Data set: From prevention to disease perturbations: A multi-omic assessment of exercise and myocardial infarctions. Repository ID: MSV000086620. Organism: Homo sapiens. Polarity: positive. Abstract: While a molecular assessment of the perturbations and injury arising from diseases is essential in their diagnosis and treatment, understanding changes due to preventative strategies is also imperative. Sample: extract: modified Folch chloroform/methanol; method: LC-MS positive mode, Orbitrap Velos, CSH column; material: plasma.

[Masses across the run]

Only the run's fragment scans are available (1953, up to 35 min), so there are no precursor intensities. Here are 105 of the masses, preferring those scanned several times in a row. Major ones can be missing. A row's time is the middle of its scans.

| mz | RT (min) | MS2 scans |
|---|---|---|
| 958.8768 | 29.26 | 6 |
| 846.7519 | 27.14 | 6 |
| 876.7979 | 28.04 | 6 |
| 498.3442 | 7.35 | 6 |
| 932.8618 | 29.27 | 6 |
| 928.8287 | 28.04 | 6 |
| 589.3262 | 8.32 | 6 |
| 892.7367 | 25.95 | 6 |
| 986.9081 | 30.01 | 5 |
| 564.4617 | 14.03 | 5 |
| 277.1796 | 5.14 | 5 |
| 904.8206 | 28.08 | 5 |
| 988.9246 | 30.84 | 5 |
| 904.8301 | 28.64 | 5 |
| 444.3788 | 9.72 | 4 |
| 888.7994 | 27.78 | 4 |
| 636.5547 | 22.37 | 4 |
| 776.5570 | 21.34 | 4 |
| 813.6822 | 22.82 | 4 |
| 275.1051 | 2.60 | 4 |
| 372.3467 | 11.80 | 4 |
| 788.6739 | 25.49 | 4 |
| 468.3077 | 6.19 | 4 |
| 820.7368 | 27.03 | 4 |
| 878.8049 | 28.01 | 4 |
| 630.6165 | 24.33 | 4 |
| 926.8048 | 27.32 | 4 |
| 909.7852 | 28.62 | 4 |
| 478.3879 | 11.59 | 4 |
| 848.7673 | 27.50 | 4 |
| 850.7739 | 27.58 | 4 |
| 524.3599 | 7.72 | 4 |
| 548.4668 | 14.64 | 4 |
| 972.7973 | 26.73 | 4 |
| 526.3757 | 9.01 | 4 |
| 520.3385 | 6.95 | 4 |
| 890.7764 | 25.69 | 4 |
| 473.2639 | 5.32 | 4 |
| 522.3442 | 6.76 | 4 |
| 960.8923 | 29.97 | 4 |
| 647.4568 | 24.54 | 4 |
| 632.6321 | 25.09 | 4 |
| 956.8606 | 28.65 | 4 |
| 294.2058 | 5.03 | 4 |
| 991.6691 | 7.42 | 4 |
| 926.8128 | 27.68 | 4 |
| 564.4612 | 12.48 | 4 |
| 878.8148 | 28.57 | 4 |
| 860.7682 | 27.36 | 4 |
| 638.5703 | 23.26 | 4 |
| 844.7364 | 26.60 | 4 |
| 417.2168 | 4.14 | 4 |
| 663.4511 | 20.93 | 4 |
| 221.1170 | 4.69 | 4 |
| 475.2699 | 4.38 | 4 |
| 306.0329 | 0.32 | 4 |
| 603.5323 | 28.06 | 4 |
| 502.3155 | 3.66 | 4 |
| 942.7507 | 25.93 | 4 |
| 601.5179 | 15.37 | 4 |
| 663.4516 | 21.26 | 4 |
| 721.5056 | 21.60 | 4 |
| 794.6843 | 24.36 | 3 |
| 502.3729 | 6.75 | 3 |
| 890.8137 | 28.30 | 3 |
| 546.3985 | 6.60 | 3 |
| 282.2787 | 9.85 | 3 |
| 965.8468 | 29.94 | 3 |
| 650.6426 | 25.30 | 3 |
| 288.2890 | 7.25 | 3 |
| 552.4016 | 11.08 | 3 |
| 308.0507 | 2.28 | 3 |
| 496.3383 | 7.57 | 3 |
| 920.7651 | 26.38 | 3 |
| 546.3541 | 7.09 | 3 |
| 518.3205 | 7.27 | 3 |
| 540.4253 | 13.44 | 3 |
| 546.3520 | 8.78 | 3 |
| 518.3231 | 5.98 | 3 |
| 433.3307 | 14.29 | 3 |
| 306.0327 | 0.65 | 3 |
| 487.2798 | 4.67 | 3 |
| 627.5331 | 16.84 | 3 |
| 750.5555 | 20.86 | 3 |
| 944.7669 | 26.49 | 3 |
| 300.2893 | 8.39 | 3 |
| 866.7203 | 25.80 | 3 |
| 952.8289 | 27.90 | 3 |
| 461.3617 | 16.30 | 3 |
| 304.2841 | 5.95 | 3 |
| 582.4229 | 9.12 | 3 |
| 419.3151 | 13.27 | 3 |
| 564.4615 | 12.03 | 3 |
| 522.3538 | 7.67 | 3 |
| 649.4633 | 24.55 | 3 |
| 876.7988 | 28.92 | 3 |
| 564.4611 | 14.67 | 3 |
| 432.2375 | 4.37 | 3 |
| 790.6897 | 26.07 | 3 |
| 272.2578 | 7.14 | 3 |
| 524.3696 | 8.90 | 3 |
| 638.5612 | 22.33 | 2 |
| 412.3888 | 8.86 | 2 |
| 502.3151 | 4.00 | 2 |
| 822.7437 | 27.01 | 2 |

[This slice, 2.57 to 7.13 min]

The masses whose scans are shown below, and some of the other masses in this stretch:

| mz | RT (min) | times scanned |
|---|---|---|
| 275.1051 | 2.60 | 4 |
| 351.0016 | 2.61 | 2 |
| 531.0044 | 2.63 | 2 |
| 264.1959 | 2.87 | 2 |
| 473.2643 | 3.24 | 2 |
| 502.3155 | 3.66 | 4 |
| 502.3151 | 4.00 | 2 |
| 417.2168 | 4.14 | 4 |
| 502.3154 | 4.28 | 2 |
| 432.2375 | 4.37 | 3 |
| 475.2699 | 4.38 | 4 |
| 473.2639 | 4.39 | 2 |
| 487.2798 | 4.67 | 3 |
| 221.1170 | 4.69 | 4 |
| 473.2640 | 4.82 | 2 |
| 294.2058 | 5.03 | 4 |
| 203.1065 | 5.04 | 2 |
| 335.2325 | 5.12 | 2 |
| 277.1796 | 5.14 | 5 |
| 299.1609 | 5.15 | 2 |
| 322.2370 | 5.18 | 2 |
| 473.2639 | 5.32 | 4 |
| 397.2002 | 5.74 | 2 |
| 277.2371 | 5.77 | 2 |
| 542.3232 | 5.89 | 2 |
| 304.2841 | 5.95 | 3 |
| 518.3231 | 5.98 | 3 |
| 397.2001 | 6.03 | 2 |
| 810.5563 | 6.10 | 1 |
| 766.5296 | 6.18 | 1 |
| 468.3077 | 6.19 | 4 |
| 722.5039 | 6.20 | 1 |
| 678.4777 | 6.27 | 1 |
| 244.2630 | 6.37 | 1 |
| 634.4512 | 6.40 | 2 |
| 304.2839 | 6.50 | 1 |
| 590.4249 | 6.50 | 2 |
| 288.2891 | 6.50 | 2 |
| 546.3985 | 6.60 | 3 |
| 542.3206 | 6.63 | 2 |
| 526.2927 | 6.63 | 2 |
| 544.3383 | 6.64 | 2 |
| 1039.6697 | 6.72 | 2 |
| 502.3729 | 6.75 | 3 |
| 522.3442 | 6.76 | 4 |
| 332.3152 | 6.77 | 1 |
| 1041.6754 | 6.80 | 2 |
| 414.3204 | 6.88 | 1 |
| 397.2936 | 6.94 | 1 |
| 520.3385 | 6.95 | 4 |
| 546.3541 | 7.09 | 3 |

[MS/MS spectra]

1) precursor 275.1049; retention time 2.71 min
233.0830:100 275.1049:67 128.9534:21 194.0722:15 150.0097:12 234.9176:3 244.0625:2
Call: Tentatively CN=C(NC#N)NCCSCC1N=CN=C1C (C10H16N6S, [M+Na]+). Estimated probability 0.56. Class: Azoles.
Assigned peaks:
  m/z 150.0097 C4H5N3NaS+
  m/z 194.0722 C7H13N3NaS+
  m/z 233.0830 C9H14N4NaS+
  m/z 275.1049 C10H16N6NaS+ (precursor)
Ranked candidates for C10H16N6S [M+Na]+:
  CN=C(NC#N)NCCSCC1N=CN=C1C, p=56%
  other, p=44%

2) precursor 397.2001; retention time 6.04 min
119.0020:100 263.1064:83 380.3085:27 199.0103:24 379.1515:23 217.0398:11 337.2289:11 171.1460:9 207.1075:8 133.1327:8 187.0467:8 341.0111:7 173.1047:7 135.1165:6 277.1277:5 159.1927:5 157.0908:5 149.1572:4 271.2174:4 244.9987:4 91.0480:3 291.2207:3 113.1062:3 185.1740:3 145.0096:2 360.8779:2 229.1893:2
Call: The ion is C24H29O5+. A better scan would help confirm this. Much of the strong signal is not assigned to this ion.

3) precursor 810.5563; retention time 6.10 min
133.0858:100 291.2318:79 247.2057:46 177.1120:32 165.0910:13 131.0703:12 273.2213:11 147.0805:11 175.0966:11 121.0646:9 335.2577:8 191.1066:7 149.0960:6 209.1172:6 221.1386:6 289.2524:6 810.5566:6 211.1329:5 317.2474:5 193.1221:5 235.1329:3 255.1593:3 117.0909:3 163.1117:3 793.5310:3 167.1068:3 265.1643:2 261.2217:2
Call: Tentatively CCCCCCCCCc1ccc(OCCOCCOCCOCCOCCOCCOCCOCCOCCOCCOCCOCCOCCO)cc1 or a related isomer (C41H76O14, [M+NH4]+). Estimated probability 0.53. Class: Phenol ethers.
Assigned peaks:
  m/z 121.0646 C8H9O+
  m/z 131.0703 C6H11O3+
  m/z 133.0858 C6H13O3+
  m/z 147.0805 C10H11O+
  m/z 149.0960 C10H13O+
  m/z 165.0910 C10H13O2+
  m/z 175.0966 C8H15O4+
  m/z 177.1120 C8H17O4+
  m/z 191.1066 C12H15O2+
  m/z 193.1221 C12H17O2+
  m/z 209.1172 C12H17O3+
  m/z 211.1329 C12H19O3+
  m/z 221.1386 C10H21O5+
  m/z 247.2057 C17H27O+
  m/z 273.2213 C19H29O+
  m/z 289.2524 C20H33O+
  m/z 291.2318 C19H31O2+
  m/z 317.2474 C21H33O2+
  m/z 335.2577 C21H35O3+
  m/z 810.5566 C41H80NO14+ (precursor)
Ranked candidates for C41H76O14 [M+NH4]+:
  CCCCCCCCCc1ccc(OCCOCCOCCOCCOCCOCCOCCOCCOCCOCCOCCOCCOCCO)cc1, p=38%
  CCC(C)CCC(CC)c1ccc(OCCOCCOCCOCCOCCOCCOCCOCCOCCOCCOCCOCCOCCO)cc1, p=6%
  CCCCCCC(C)(C)c1ccc(OCCOCCOCCOCCOCCOCCOCCOCCOCCOCCOCCOCCOCCO)cc1, p=5%
  CCCCCC(C)(CC)c1ccc(OCCOCCOCCOCCOCCOCCOCCOCCOCCOCCOCCOCCOCCO)cc1, p=4%
  other, p=47%

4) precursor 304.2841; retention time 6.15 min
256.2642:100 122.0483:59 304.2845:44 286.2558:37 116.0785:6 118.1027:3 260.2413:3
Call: Best ion formula, uncertain: C17H38NO3+. Estimated probability 0.66.
Assigned peaks:
  m/z 256.2642 C16H34NO+
  m/z 304.2845 C17H38NO3+ (precursor)

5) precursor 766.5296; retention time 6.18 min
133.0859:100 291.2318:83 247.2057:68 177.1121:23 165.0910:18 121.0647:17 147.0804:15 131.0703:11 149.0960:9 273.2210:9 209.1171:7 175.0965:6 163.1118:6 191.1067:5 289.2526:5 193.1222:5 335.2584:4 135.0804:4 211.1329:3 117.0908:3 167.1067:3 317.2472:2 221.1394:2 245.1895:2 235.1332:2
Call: Tentatively CCCCCCCCCc1ccc(OCCOCCOCCOCCOCCOCCOCCOCCOCCOCCOCCOCCO)cc1 or a related isomer (C39H72O13, [M+NH4]+). Estimated probability 0.53. Class: Phenol ethers.
Assigned peaks:
  m/z 121.0647 C8H9O+
  m/z 131.0703 C6H11O3+
  m/z 133.0859 C6H13O3+
  m/z 147.0804 C10H11O+
  m/z 149.0960 C10H13O+
  m/z 163.1118 C11H15O+
  m/z 165.0910 C10H13O2+
  m/z 175.0965 C8H15O4+
  m/z 177.1121 C8H17O4+
  m/z 191.1067 C12H15O2+
  m/z 193.1222 C12H17O2+
  m/z 209.1171 C12H17O3+
  m/z 247.2057 C17H27O+
  m/z 273.2210 C19H29O+
  m/z 289.2526 C20H33O+
  m/z 291.2318 C19H31O2+
Ranked candidates for C39H72O13 [M+NH4]+:
  CCCCCCCCCc1ccc(OCCOCCOCCOCCOCCOCCOCCOCCOCCOCCOCCOCCO)cc1, p=36%
  CCC(C)CCC(CC)c1ccc(OCCOCCOCCOCCOCCOCCOCCOCCOCCOCCOCCOCCO)cc1, p=4%
  CCCCCCC(C)(C)c1ccc(OCCOCCOCCOCCOCCOCCOCCOCCOCCOCCOCCOCCO)cc1, p=3%
  other, p=57%

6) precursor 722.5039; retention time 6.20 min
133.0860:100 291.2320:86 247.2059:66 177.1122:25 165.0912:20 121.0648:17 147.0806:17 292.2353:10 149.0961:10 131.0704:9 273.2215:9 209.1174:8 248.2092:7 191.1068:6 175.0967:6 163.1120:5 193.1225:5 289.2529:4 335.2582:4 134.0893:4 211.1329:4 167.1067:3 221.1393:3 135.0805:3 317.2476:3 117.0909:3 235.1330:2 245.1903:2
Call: Tentatively CCCCCCCCCc1ccc(OCCOCCOCCOCCOCCOCCOCCOCCOCCOCCOCCO)cc1 or a related isomer (C37H68O12, [M+NH4]+). Estimated probability 0.53. Class: Phenol ethers.
Assigned peaks:
  m/z 121.0648 C8H9O+
  m/z 131.0704 C6H11O3+
  m/z 133.0860 C6H13O3+
  m/z 147.0806 C10H11O+
  m/z 149.0961 C10H13O+
  m/z 163.1120 C11H15O+
  m/z 165.0912 C10H13O2+
  m/z 175.0967 C8H15O4+
  m/z 177.1122 C8H17O4+
  m/z 191.1068 C12H15O2+
  m/z 193.1225 C12H17O2+
  m/z 209.1174 C12H17O3+
  m/z 247.2059 C17H27O+
  m/z 273.2215 C19H29O+
  m/z 289.2529 C20H33O+
  m/z 291.2320 C19H31O2+
Ranked candidates for C37H68O12 [M+NH4]+:
  CCCCCCCCCc1ccc(OCCOCCOCCOCCOCCOCCOCCOCCOCCOCCOCCO)cc1, p=39%
  CCCCCCC(C)(C)c1ccc(OCCOCCOCCOCCOCCOCCOCCOCCOCCOCCOCCO)cc1, p=5%
  CCC(C)CCC(CC)c1ccc(OCCOCCOCCOCCOCCOCCOCCOCCOCCOCCOCCO)cc1, p=5%
  CCCCCC(C)(CC)c1ccc(OCCOCCOCCOCCOCCOCCOCCOCCOCCOCCOCCO)cc1, p=4%
  other, p=47%

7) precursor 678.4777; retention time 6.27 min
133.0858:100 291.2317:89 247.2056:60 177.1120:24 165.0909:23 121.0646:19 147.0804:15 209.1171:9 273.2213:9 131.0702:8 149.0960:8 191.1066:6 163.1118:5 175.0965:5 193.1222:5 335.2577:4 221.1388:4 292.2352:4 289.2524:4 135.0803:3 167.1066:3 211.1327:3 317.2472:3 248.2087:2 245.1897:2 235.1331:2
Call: Tentatively CCCCCCCCCc1ccc(OCCOCCOCCOCCOCCOCCOCCOCCOCCOCCO)cc1 or a related isomer (C35H64O11, [M+NH4]+). Estimated probability 0.53. Class: Phenol ethers.
Assigned peaks:
  m/z 121.0646 C8H9O+
  m/z 131.0702 C6H11O3+
  m/z 133.0858 C6H13O3+
  m/z 147.0804 C10H11O+
  m/z 149.0960 C10H13O+
  m/z 163.1118 C11H15O+
  m/z 165.0909 C10H13O2+
  m/z 175.0965 C8H15O4+
  m/z 177.1120 C8H17O4+
  m/z 191.1066 C12H15O2+
  m/z 193.1222 C12H17O2+
  m/z 209.1171 C12H17O3+
  m/z 221.1388 C10H21O5+
  m/z 247.2056 C17H27O+
  m/z 273.2213 C19H29O+
  m/z 291.2317 C19H31O2+
  m/z 335.2577 C21H35O3+
Ranked candidates for C35H64O11 [M+NH4]+:
  CCCCCCCCCc1ccc(OCCOCCOCCOCCOCCOCCOCCOCCOCCOCCO)cc1, p=34%
  CC(C)CC(C)CC(C)c1ccc(OCCOCCOCCOCCOCCOCCOCCOCCOCCOCCO)cc1, p=6%
  CCC(C)CCC(CC)c1ccc(OCCOCCOCCOCCOCCOCCOCCOCCOCCOCCO)cc1, p=6%
  CCCCCCC(C)(C)c1ccc(OCCOCCOCCOCCOCCOCCOCCOCCOCCOCCO)cc1, p=4%
  CC(C)CCCCCCc1ccc(OCCOCCOCCOCCOCCOCCOCCOCCOCCOCCO)cc1, p=3%
  other, p=47%

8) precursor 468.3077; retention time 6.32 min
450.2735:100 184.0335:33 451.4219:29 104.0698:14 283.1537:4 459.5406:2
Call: The ion is C22H47NO7P+. Estimated probability 0.90. Class: Glycerophospholipids. A better scan would help confirm this.
Assigned peaks:
  m/z 104.0698 C4H10NO2+

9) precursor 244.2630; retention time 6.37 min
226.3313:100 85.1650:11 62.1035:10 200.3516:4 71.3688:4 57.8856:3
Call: Best ion formula, uncertain: C15H34NO+. A better scan would help confirm this. Much of the strong signal is not assigned to this ion.

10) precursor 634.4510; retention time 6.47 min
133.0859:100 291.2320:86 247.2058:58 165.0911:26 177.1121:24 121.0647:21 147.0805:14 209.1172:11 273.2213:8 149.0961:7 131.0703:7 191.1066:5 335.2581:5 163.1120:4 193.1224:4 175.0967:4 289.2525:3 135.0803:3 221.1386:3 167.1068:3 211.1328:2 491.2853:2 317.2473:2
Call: Tentatively Nonoxynol-9, CCCCCCCCCc1ccc(OCCOCCOCCOCCOCCOCCOCCOCCOCCO)cc1 (C33H60O10, [M+NH4]+). Estimated probability 0.52. Class: Phenol ethers.
Assigned peaks:
  m/z 121.0647 C8H9O+
  m/z 131.0703 C6H11O3+
  m/z 133.0859 C6H13O3+
  m/z 147.0805 C10H11O+
  m/z 149.0961 C10H13O+
  m/z 163.1120 C11H15O+
  m/z 165.0911 C10H13O2+
  m/z 177.1121 C8H17O4+
  m/z 191.1066 C12H15O2+
  m/z 209.1172 C12H17O3+
  m/z 247.2058 C17H27O+
  m/z 273.2213 C19H29O+
  m/z 291.2320 C19H31O2+
  m/z 335.2581 C21H35O3+
Ranked candidates for C33H60O10 [M+NH4]+:
  Nonoxynol-9, CCCCCCCCCc1ccc(OCCOCCOCCOCCOCCOCCOCCOCCOCCO)cc1, p=52%
  CCC(C)CCC(CC)c1ccc(OCCOCCOCCOCCOCCOCCOCCOCCOCCO)cc1, p=7%
  CCC(C)CC(C)(CC)c1ccc(OCCOCCOCCOCCOCCOCCOCCOCCOCCO)cc1, p=6%
  CCCCCCC(C)(C)c1ccc(OCCOCCOCCOCCOCCOCCOCCOCCOCCO)cc1, p=5%
  other, p=30%

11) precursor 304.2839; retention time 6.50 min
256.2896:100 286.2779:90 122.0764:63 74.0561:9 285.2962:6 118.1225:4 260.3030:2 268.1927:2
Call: Best ion formula, uncertain: C17H38NO3+. A better scan would help confirm this. Much of the strong signal is not assigned to this ion.

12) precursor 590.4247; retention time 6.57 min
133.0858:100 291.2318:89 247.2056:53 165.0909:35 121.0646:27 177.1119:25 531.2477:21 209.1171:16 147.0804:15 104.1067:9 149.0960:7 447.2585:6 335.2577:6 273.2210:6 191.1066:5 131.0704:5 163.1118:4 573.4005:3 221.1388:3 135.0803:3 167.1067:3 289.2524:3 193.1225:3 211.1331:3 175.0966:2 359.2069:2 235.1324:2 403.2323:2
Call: Tentatively CCCCCCCCCc1ccc(OCCOCCOCCOCCOCCOCCOCCOCCO)cc1 or a related isomer (C31H56O9, [M+NH4]+). Estimated probability 0.52. Class: Phenol ethers.
Assigned peaks:
  m/z 121.0646 C8H9O+
  m/z 131.0704 C6H11O3+
  m/z 147.0804 C10H11O+
  m/z 149.0960 C10H13O+
  m/z 165.0909 C10H13O2+
  m/z 191.1066 C12H15O2+
  m/z 209.1171 C12H17O3+
  m/z 247.2056 C17H27O+
  m/z 273.2210 C19H29O+
  m/z 291.2318 C19H31O2+
  m/z 447.2585 C22H39O9+
Ranked candidates for C31H56O9 [M+NH4]+:
  CCCCCCCCCc1ccc(OCCOCCOCCOCCOCCOCCOCCOCCO)cc1, p=40%
  CCCCCCC(C)(C)c1ccc(OCCOCCOCCOCCOCCOCCOCCOCCO)cc1, p=8%
  CCCCC(CCCC)c1ccc(OCCOCCOCCOCCOCCOCCOCCOCCO)cc1, p=4%
  CCC(C)CCC(CC)c1ccc(OCCOCCOCCOCCOCCOCCOCCOCCO)cc1, p=4%
  other, p=44%

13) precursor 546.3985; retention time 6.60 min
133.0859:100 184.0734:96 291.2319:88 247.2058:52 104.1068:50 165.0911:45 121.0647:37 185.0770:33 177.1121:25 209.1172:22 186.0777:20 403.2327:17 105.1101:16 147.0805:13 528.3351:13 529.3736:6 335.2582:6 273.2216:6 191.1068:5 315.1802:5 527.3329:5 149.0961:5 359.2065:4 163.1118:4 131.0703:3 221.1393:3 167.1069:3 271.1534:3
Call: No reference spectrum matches. No confident formula. Small ions: 133.0859 C6H13O3+, 121.0647 C8H9O+, 104.1068 C5H14NO+. Possible markers: 133.0859 (polyethylene glycol unit), 104.1068 (choline).

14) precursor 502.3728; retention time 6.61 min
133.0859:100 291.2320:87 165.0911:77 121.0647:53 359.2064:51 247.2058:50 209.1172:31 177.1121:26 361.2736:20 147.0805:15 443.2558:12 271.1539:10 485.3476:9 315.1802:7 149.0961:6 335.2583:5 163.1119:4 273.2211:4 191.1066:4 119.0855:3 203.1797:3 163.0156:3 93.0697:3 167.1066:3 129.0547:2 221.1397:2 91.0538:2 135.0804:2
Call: Tentatively CCCCCCCCCc1ccc(OCCOCCOCCOCCOCCOCCO)cc1 or a related isomer (C27H48O7, [M+NH4]+). Estimated probability 0.51. Class: Benzene and substituted derivatives.
Assigned peaks:
  m/z 121.0647 C8H9O+
  m/z 147.0805 C10H11O+
  m/z 149.0961 C10H13O+
  m/z 163.1119 C11H15O+
  m/z 165.0911 C10H13O2+
  m/z 209.1172 C12H17O3+
  m/z 247.2058 C17H27O+
  m/z 271.1539 C14H23O5+
  m/z 315.1802 C16H27O6+
  m/z 359.2064 C18H31O7+
  m/z 485.3476 C27H49O7+
Ranked candidates for C27H48O7 [M+NH4]+:
  CCCCCCCCCc1ccc(OCCOCCOCCOCCOCCOCCO)cc1, p=37%
  CCCCCCC(C)(C)c1ccc(OCCOCCOCCOCCOCCOCCO)cc1, p=29%
  CCC(C)CCC(CC)c1ccc(OCCOCCOCCOCCOCCOCCO)cc1, p=4%
  other, p=30%

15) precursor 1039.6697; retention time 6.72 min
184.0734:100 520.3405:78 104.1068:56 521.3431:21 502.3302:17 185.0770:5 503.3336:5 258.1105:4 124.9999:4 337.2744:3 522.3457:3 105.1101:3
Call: Best ion formula, uncertain: C52H101N2O14P2+. Estimated probability 0.84. Class: Glycerophospholipids.
Assigned peaks:
  m/z 104.1068 C5H14NO+
  m/z 184.0734 C5H15NO4P+

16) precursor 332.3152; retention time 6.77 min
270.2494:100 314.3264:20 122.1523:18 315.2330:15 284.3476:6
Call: The ion is C19H42NO3+. A better scan would help confirm this. Much of the strong signal is not assigned to this ion.

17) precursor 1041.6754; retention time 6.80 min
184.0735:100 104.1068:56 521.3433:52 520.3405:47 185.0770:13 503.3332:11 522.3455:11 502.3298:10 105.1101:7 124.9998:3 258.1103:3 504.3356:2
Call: Best ion formula, uncertain: C52H101N2O14P2+. What was isolated is the M+2 isotope of that ion. Estimated probability 0.79.

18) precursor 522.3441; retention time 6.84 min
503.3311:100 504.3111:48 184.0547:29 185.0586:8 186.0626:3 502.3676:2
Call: Best ion formula, uncertain: C26H51NO7P+. What was isolated is the M+2 isotope of that ion.

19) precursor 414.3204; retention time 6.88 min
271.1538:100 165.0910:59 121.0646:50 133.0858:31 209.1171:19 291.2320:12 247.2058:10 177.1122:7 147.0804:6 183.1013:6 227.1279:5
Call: Ion C23H44NO5+, likely [M+NH4]+ of C23H40O5; structure open. Estimated probability 0.97.
Assigned peaks:
  m/z 121.0646 C8H9O+
  m/z 147.0804 C10H11O+
  m/z 165.0910 C10H13O2+
  m/z 183.1013 C10H15O3+
  m/z 209.1171 C12H17O3+
  m/z 227.1279 C12H19O4+
  m/z 271.1538 C14H23O5+

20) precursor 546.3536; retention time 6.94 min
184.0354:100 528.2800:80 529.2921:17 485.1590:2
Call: Best ion formula, uncertain: C28H53NO7P+. A better scan would help confirm this.

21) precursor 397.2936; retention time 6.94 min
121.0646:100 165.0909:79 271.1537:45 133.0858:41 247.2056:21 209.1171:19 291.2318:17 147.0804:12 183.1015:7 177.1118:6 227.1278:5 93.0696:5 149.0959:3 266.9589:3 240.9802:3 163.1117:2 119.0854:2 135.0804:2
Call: Appears at about the same time as scan 19, and the two masses fit one molecule, C23H40O5, as [M+NH4]+ there and [M+H]+ here. Tentatively nonoxynol 4, CCCCCCCCCc1ccc(OCCOCCOCCOCCO)cc1 or a related isomer (C23H40O5, [M+H]+). Estimated probability 0.50.
Assigned peaks:
  m/z 93.0696 C7H9+
  m/z 121.0646 C8H9O+
  m/z 147.0804 C10H11O+
  m/z 165.0909 C10H13O2+
  m/z 183.1015 C10H15O3+
  m/z 209.1171 C12H17O3+
  m/z 227.1278 C12H19O4+
  m/z 247.2056 C17H27O+
  m/z 271.1537 C14H23O5+
  m/z 291.2318 C19H31O2+
Ranked candidates for C23H40O5 [M+H]+:
  nonoxynol 4, CCCCCCCCCc1ccc(OCCOCCOCCOCCO)cc1, p=8%
  CCCCCCC(C)(C)c1ccc(OCCOCCOCCOCCO)cc1, p=6%
  other, p=86%

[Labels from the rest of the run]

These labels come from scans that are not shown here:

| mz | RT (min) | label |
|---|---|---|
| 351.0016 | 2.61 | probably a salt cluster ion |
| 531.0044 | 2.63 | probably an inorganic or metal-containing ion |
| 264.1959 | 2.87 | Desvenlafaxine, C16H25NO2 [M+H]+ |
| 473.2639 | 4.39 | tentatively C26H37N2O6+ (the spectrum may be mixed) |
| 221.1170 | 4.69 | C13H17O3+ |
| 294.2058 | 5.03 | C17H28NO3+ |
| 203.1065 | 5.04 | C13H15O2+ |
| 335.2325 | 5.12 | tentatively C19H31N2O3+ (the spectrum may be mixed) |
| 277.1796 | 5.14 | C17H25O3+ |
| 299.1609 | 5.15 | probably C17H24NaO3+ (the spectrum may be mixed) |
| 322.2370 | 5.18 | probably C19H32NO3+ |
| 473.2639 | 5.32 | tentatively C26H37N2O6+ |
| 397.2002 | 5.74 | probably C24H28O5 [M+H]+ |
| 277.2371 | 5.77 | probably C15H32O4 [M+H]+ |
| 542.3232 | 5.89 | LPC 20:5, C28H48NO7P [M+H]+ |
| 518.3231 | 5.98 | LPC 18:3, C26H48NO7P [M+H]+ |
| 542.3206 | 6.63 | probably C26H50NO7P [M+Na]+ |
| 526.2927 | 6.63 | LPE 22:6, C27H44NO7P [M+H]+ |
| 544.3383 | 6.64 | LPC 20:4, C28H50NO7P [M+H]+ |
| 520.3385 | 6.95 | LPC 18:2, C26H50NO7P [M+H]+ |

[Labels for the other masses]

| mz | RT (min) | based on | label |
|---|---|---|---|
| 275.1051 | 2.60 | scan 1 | tentatively CN=C(NC#N)NCCSCC1N=CN=C1C, C10H16N6S [M+Na]+ |
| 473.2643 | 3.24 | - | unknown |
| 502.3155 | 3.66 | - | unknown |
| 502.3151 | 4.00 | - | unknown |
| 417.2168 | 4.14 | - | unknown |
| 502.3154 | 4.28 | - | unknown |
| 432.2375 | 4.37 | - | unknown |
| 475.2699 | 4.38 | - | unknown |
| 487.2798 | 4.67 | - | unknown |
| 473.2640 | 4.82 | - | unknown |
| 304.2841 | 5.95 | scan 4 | tentatively C17H38NO3+ |
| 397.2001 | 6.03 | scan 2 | probably C24H29O5+ (the spectrum may be mixed) |
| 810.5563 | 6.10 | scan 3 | tentatively CCCCCCCCCc1ccc(OCCOCCOCCOCCOCCOCCOCCOCCOCCOCCOCCOCCOCCO)cc1 or an isomer, C41H76O14 [M+NH4]+, usually a lab contaminant |
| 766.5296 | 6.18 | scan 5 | tentatively CCCCCCCCCc1ccc(OCCOCCOCCOCCOCCOCCOCCOCCOCCOCCOCCOCCO)cc1 or an isomer, C39H72O13 [M+NH4]+, usually a lab contaminant |
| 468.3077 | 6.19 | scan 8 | probably C22H47NO7P+ |
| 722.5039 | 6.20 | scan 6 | tentatively CCCCCCCCCc1ccc(OCCOCCOCCOCCOCCOCCOCCOCCOCCOCCOCCO)cc1 or an isomer, C37H68O12 [M+NH4]+, usually a lab contaminant |
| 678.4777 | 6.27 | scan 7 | tentatively CCCCCCCCCc1ccc(OCCOCCOCCOCCOCCOCCOCCOCCOCCOCCO)cc1 or an isomer, C35H64O11 [M+NH4]+, usually a lab contaminant |
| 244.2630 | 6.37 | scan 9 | tentatively C15H34NO+ (the spectrum may be mixed) |
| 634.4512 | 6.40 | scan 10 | tentatively Nonoxynol-9, C33H60O10 [M+NH4]+, usually a lab contaminant |
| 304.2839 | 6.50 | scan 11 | tentatively C17H38NO3+ (the spectrum may be mixed) |
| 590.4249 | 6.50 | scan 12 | tentatively CCCCCCCCCc1ccc(OCCOCCOCCOCCOCCOCCOCCOCCO)cc1 or an isomer, C31H56O9 [M+NH4]+, usually a lab contaminant |
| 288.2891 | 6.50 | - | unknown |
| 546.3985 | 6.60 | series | likely a PEG-type polymer or detergent, one of a series with steps of C2H4O |
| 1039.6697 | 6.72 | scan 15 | tentatively C52H101N2O14P2+ |
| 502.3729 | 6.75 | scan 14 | tentatively CCCCCCCCCc1ccc(OCCOCCOCCOCCOCCOCCO)cc1 or an isomer, C27H48O7 [M+NH4]+, usually a lab contaminant |
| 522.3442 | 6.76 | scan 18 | perhaps an isotope peak of C26H51NO7P+ |
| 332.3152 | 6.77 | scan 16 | probably C19H42NO3+ (the spectrum may be mixed) |
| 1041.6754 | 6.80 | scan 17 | perhaps an isotope peak of C52H101N2O14P2+ |
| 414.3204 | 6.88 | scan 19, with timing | probably [M+NH4]+ of the molecule that gives 397.2936 (tentatively nonoxynol 4 or an isomer), usually a lab contaminant |
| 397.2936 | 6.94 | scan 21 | tentatively nonoxynol 4 or an isomer, C23H40O5 [M+H]+, usually a lab contaminant |
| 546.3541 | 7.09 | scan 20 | tentatively C28H53NO7P+ |

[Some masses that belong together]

- At 6.94 min, 2 masses probably come from one molecule, tentatively nonoxynol 4 or an isomer (C23H40O5), usually a lab contaminant: 397.2936 [M+H]+ and 414.3204 [M+NH4]+.